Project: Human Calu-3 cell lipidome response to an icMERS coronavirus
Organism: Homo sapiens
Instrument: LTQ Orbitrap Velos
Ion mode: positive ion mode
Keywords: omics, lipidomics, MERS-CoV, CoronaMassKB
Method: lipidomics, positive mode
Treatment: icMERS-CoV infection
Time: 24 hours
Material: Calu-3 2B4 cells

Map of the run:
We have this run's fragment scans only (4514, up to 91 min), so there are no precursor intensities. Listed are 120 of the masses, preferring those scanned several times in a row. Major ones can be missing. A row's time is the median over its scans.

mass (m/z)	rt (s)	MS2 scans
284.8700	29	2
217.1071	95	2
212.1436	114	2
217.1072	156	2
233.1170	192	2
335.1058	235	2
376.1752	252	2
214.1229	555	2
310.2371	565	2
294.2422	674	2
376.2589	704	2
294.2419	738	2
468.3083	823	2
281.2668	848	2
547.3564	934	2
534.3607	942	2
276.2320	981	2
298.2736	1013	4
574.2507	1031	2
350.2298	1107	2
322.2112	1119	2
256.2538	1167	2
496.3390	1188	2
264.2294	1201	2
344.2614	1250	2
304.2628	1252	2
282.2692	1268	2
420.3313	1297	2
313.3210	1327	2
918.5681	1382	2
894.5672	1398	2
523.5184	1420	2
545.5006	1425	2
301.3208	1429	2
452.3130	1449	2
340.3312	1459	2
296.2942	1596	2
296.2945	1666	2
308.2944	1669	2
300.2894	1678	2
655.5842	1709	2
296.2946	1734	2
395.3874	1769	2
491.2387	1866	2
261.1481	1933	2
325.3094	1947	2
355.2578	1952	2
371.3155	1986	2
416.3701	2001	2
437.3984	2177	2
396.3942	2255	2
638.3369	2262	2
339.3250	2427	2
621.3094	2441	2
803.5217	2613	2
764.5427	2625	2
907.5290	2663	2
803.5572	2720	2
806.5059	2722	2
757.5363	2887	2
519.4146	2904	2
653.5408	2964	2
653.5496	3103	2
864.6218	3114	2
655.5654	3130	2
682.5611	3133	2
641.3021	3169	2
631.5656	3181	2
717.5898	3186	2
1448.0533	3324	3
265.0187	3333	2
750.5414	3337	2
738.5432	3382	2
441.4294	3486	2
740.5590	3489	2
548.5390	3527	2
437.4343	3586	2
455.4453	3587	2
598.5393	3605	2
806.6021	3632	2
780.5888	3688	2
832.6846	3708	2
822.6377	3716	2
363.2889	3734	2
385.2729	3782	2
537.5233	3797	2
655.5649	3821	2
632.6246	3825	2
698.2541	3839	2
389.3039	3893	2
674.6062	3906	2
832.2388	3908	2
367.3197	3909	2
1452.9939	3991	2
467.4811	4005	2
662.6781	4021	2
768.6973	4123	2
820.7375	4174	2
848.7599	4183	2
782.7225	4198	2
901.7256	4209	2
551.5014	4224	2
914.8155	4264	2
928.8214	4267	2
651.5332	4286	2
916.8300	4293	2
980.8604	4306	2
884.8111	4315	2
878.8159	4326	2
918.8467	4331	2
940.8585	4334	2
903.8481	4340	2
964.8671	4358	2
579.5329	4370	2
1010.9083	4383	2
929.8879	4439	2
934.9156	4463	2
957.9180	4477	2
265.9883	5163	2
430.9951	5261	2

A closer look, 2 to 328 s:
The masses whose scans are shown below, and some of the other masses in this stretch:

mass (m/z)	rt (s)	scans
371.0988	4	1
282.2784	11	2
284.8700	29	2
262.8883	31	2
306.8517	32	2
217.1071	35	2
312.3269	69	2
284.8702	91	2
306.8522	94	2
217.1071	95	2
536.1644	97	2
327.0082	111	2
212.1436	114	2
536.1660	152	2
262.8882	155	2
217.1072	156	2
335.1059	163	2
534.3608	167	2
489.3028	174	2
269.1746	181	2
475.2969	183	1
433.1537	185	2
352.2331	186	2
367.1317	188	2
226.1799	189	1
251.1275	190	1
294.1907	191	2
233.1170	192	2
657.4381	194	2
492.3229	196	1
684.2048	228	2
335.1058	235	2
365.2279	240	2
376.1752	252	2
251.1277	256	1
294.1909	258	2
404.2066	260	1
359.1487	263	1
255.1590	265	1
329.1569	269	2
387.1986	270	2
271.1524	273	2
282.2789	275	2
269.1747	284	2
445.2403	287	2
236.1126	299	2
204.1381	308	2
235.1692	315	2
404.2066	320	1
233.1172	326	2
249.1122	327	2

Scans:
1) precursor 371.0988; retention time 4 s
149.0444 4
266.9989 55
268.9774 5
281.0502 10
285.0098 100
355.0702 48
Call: Likely siloxane background ion. This scan alone may not settle the call. (p = 0.85)

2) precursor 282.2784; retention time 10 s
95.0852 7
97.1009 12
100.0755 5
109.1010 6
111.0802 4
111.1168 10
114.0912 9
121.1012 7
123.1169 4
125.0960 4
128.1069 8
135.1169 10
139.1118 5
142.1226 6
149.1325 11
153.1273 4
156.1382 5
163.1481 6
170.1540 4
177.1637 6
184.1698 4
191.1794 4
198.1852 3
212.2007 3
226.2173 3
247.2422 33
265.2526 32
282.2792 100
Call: [M+H]+ of FA 18:1 amide, C18H35NO; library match, given at the level the spectrum supports. Compound class: fatty acid amide.
Annotated peaks:
m/z 95.0852 C7H11+
m/z 97.1009 C7H13+
m/z 100.0755 C5H10NO+
m/z 109.1010 C8H13+
m/z 111.0802 C7H11O+
m/z 111.1168 C8H15+
m/z 114.0912 C6H12NO+
m/z 121.1012 C9H13+
m/z 123.1169 C9H15+
m/z 125.0960 C8H13O+
m/z 128.1069 C7H14NO+
m/z 135.1169 C10H15+
m/z 139.1118 C9H15O+
m/z 142.1226 C8H16NO+
m/z 149.1325 C11H17+
m/z 153.1273 C10H17O+
m/z 156.1382 C9H18NO+
m/z 170.1540 C10H20NO+
m/z 184.1698 C11H22NO+ (loss of C7H14)
m/z 198.1852 C12H24NO+ (loss of C6H12)
m/z 212.2007 C13H26NO+ (loss of C5H10)
m/z 226.2173 C14H28NO+ (loss of C4H8)
m/z 247.2422 C18H31+ (loss of H2O + NH3)
m/z 265.2526 C18H33O+ (loss of NH3)
m/z 282.2792 C18H36NO+ precursor

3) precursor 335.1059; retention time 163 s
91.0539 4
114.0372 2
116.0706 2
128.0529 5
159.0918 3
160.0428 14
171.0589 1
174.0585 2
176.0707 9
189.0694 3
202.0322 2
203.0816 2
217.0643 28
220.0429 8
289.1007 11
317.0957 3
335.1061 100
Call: Tentative: Penicillin G (C16H18N2O4S, [M+H]+), CC1(C)SC2C(N=C(O)Cc3ccccc3)C(=O)N2C1C(=O)O, or a close isomer. Class: Carboxylic acids and derivatives.
Annotated peaks:
m/z 91.0539 C7H7+
m/z 114.0372 C5H8NS+
m/z 116.0706 C5H10NO2+
m/z 128.0529 C6H10NS+
m/z 160.0428 C6H10NO2S+
m/z 171.0589 C7H11N2OS+
m/z 176.0707 C10H10NO2+
m/z 203.0816 C11H11N2O2+
m/z 217.0643 C8H13N2O3S+
m/z 220.0429 C11H10NO2S+
m/z 289.1007 C15H17N2O2S+ (loss of CH2O2)
m/z 317.0957 C16H17N2O3S+ (loss of H2O)
m/z 335.1061 C16H19N2O4S+ precursor

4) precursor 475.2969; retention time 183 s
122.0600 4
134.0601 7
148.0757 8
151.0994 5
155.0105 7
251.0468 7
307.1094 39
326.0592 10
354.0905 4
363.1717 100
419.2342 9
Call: Likely formula C28H43O4P ([M+H]+, ion C28H44O4P+). (p = 0.95). Class: Organic phosphoric acids and derivatives.
Annotated peaks:
m/z 251.0468 C12H12O4P+
m/z 307.1094 C16H20O4P+
m/z 363.1717 C20H28O4P+
m/z 419.2342 C24H36O4P+ (loss of C4H8)
Chance of each structure for C28H43O4P [M+H]+:
bis(2,4-ditert-butylphenyl) hydrogen phosphate, CC(C)(C)c1ccc(OP(=O)(O)Oc2ccc(C(C)(C)C)cc2C(C)(C)C)c(C(C)(C)C)c1 0.34
something else 0.66

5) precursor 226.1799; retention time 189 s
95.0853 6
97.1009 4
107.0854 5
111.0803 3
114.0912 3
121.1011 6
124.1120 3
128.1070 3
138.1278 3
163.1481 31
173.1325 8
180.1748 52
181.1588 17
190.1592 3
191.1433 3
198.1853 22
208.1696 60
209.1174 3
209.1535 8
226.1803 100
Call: Ion formula C13H24NO2+; adduct and structure open. (p = 0.99).
Annotated peaks:
m/z 95.0853 C7H11+
m/z 97.1009 C7H13+
m/z 107.0854 C8H11+
m/z 111.0803 C7H11O+
m/z 114.0912 C6H12NO+
m/z 121.1011 C9H13+
m/z 124.1120 C8H14N+
m/z 128.1070 C7H14NO+ (loss of C6H10O)
m/z 138.1278 C9H16N+ (loss of C4H8O2)
m/z 163.1481 C12H19+ (loss of CH5NO2)
m/z 173.1325 C13H17+ (loss of 2 H2O + NH3)
m/z 180.1748 C12H22N+ (loss of CH2O2)
m/z 181.1588 C12H21O+ (loss of CH3NO)
m/z 190.1592 C13H20N+ (loss of 2 H2O)
m/z 191.1433 C13H19O+ (loss of H2O + NH3)
m/z 198.1853 C12H24NO+ (loss of CO)
m/z 208.1696 C13H22NO+ (loss of H2O)
m/z 209.1535 C13H21O2+ (loss of NH3)
m/z 226.1803 C13H24NO2+ precursor

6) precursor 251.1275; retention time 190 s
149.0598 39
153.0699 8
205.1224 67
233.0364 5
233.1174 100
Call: Likely formula C14H18O4 ([M+H]+, ion C14H19O4+). (p = 0.99). Class: Organooxygen compounds.
Annotated peaks:
m/z 149.0598 C9H9O2+
m/z 153.0699 C12H9+
m/z 205.1224 C13H17O2+ (loss of CH2O2)
m/z 233.1174 C14H17O3+ (loss of H2O)
Chance of each structure for C14H18O4 [M+H]+:
5-(4-ethoxyphenyl)-3-methyl-5-oxopentanoic acid, CCOc1ccc(C(=O)CC(C)CC(=O)O)cc1 0.22
6-(4-ethoxyphenyl)-6-oxohexanoic acid, CCOc1ccc(C(=O)CCCCC(=O)O)cc1 0.17
something else 0.61

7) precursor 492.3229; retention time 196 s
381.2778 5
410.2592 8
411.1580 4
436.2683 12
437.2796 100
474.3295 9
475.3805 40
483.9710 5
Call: Tentative composition C28H47NO4P+. Another ion of the same compound would help confirm this. (p = 0.73).
Annotated peaks:
m/z 437.2796 C25H42O4P+ (loss of C3H5N)

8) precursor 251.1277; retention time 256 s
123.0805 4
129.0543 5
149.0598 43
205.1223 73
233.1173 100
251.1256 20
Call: Likely formula C14H18O4 ([M+H]+, ion C14H19O4+). (p = 0.98). Class: Organooxygen compounds.
Annotated peaks:
m/z 123.0805 C8H11O+
m/z 129.0543 C6H9O3+
m/z 149.0598 C9H9O2+
m/z 205.1223 C13H17O2+ (loss of CH2O2)
m/z 233.1173 C14H17O3+ (loss of H2O)
m/z 251.1256 C14H19O4+ precursor
Chance of each structure for C14H18O4 [M+H]+:
5-(4-ethoxyphenyl)-3-methyl-5-oxopentanoic acid, CCOc1ccc(C(=O)CC(C)CC(=O)O)cc1 0.22
6-(4-ethoxyphenyl)-6-oxohexanoic acid, CCOc1ccc(C(=O)CCCCC(=O)O)cc1 0.17
something else 0.61

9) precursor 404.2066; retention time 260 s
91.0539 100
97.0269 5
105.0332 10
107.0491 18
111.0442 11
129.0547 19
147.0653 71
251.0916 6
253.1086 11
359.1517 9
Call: Ion formula C22H30NO6+; adduct and structure open. (p = 0.94).
Annotated peaks:
m/z 91.0539 C7H7+
m/z 105.0332 C7H5O+
m/z 107.0491 C7H7O+
m/z 111.0442 C6H7O2+
m/z 129.0547 C6H9O3+
m/z 147.0653 C6H11O4+
m/z 251.0916 C13H15O5+
m/z 253.1086 C16H15NO2+•

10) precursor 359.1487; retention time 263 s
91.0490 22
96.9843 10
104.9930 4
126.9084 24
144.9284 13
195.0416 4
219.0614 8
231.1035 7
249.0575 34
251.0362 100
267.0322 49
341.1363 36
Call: Tentative composition C20H23O6+. Another ion of the same compound would help confirm this. Much of the strong signal is not assigned to this ion.

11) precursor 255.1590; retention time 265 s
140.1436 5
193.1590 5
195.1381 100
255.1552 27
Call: Ion formula C14H23O4+; adduct and structure open. (p = 0.99).
Annotated peaks:
m/z 193.1590 C13H21O+ (loss of CH2O3)
m/z 195.1381 C12H19O2+ (loss of C2H4O2)

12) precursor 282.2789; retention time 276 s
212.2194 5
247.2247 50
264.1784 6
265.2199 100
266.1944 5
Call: Tentative composition C18H36NO+. Much of the strong signal is not assigned to this ion.

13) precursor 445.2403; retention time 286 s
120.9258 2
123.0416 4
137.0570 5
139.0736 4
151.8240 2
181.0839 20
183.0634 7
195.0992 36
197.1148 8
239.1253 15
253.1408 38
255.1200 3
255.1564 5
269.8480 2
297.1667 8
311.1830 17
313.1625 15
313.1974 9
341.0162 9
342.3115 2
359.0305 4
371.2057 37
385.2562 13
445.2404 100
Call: Tentative composition C20H38NaO9+. (p = 0.69).
Annotated peaks:
m/z 123.0416 C5H8NaO2+
m/z 137.0570 C6H10NaO2+
m/z 139.0736 C6H12NaO2+
m/z 181.0839 C8H14NaO3+
m/z 183.0634 C7H12NaO4+
m/z 195.0992 C9H16NaO3+
m/z 197.1148 C9H18NaO3+
m/z 239.1253 C11H20NaO4+
m/z 253.1408 C12H22NaO4+
m/z 255.1200 C11H20NaO5+
m/z 255.1564 C12H24NaO4+
m/z 297.1667 C14H26NaO5+
m/z 311.1830 C15H28NaO5+
m/z 313.1625 C14H26NaO6+
m/z 313.1974 C15H30NaO5+
m/z 445.2404 C20H38NaO9+ precursor

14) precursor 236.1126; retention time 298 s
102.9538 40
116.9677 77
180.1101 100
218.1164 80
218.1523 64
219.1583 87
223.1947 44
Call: Tentative composition C9H18NO6+. This scan alone may not settle the call.

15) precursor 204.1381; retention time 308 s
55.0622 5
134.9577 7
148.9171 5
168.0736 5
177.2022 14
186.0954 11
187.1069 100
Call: Tentative composition C13H18NO+. Much of the strong signal is not assigned to this ion.

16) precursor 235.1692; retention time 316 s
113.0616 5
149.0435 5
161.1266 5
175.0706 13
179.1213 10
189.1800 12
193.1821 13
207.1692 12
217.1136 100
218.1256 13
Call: Tentative composition C15H23O2+. This scan alone may not settle the call. Much of the strong signal is not assigned to this ion.

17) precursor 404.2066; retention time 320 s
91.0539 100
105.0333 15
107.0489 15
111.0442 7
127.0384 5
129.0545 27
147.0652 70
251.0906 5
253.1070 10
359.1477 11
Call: Ion formula C22H30NO6+; adduct and structure open. (p = 0.94).
Annotated peaks:
m/z 91.0539 C7H7+
m/z 105.0333 C7H5O+
m/z 107.0489 C7H7O+
m/z 111.0442 C6H7O2+
m/z 127.0384 C6H7O3+
m/z 129.0545 C6H9O3+
m/z 147.0652 C6H11O4+
m/z 251.0906 C13H15O5+
m/z 253.1070 C13H17O5+
m/z 359.1477 C20H23O6+ (loss of C2H7N)

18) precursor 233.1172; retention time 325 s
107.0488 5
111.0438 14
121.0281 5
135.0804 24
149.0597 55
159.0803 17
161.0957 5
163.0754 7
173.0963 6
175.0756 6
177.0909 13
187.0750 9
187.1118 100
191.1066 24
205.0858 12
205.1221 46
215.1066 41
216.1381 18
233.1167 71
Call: Ion formula C14H17O3+; adduct and structure open. (p = 0.99).
Annotated peaks:
m/z 107.0488 C7H7O+
m/z 111.0438 C6H7O2+
m/z 121.0281 C7H5O2+
m/z 135.0804 C9H11O+ (loss of C5H6O2)
m/z 149.0597 C9H9O2+ (loss of C5H8O)
m/z 159.0803 C11H11O+ (loss of C3H6O2)
m/z 161.0957 C11H13O+ (loss of C3H4O2)
m/z 163.0754 C10H11O2+ (loss of C4H6O)
m/z 173.0963 C12H13O+ (loss of C2H4O2)
m/z 175.0756 C11H11O2+ (loss of C3H6O)
m/z 177.0909 C11H13O2+ (loss of C3H4O)
m/z 187.0750 C12H11O2+ (loss of C2H6O)
m/z 187.1118 C13H15O+ (loss of CH2O2)
m/z 191.1066 C12H15O2+ (loss of C2H2O)
m/z 205.0858 C12H13O3+ (loss of C2H4)
m/z 205.1221 C13H17O2+ (loss of CO)
m/z 215.1066 C14H15O2+ (loss of H2O)
m/z 233.1167 C14H17O3+ precursor

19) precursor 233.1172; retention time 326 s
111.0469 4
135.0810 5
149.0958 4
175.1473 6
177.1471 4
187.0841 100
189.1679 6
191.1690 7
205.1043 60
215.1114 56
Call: Ion formula C14H17O3+; adduct and structure open. This scan alone may not settle the call. Much of the strong signal is not assigned to this ion.

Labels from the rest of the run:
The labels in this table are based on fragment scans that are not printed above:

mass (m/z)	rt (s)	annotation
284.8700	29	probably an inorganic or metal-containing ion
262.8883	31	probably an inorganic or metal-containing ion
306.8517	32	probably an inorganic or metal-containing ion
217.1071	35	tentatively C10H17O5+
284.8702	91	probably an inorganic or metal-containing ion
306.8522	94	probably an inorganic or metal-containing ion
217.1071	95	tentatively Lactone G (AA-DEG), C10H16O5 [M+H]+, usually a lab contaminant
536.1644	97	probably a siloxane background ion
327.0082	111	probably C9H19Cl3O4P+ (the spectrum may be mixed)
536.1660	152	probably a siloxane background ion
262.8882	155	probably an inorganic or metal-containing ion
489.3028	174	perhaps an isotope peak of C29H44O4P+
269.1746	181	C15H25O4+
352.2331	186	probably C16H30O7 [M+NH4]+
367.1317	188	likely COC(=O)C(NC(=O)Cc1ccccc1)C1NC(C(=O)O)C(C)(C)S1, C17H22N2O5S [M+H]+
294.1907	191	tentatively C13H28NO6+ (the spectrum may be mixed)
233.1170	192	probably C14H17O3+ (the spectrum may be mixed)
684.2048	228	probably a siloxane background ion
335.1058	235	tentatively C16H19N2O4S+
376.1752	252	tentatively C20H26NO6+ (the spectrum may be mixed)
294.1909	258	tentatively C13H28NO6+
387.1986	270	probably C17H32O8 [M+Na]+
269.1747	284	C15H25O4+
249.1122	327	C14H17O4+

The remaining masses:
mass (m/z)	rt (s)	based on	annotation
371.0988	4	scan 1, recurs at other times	probably a siloxane background ion (perhaps background, or a peak's tail)
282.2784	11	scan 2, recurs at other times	putatively FA 18:1 amide, C18H35NO [M+H]+, usually a lab contaminant (perhaps background, or a peak's tail)
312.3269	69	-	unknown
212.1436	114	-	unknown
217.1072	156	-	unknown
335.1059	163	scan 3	tentatively Penicillin G or an isomer, C16H18N2O4S [M+H]+
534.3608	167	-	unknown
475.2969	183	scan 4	probably C28H43O4P [M+H]+
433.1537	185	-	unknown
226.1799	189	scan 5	C13H24NO2+
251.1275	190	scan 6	probably C14H18O4 [M+H]+
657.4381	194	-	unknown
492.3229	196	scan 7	tentatively C28H47NO4P+
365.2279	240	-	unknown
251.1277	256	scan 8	probably C14H18O4 [M+H]+
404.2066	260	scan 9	C22H30NO6+
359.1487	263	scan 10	tentatively C20H23O6+ (the spectrum may be mixed)
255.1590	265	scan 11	C14H23O4+
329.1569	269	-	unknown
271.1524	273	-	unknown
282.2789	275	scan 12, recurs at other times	tentatively C18H36NO+ (the spectrum may be mixed) (perhaps background, or a peak's tail)
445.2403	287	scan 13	tentatively C20H38NaO9+
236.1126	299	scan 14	tentatively C9H18NO6+
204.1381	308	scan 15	tentatively C13H18NO+ (the spectrum may be mixed)
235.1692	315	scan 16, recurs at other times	tentatively C15H23O2+ (the spectrum may be mixed) (perhaps background, or a peak's tail)
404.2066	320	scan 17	C22H30NO6+
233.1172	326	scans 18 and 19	C14H17O3+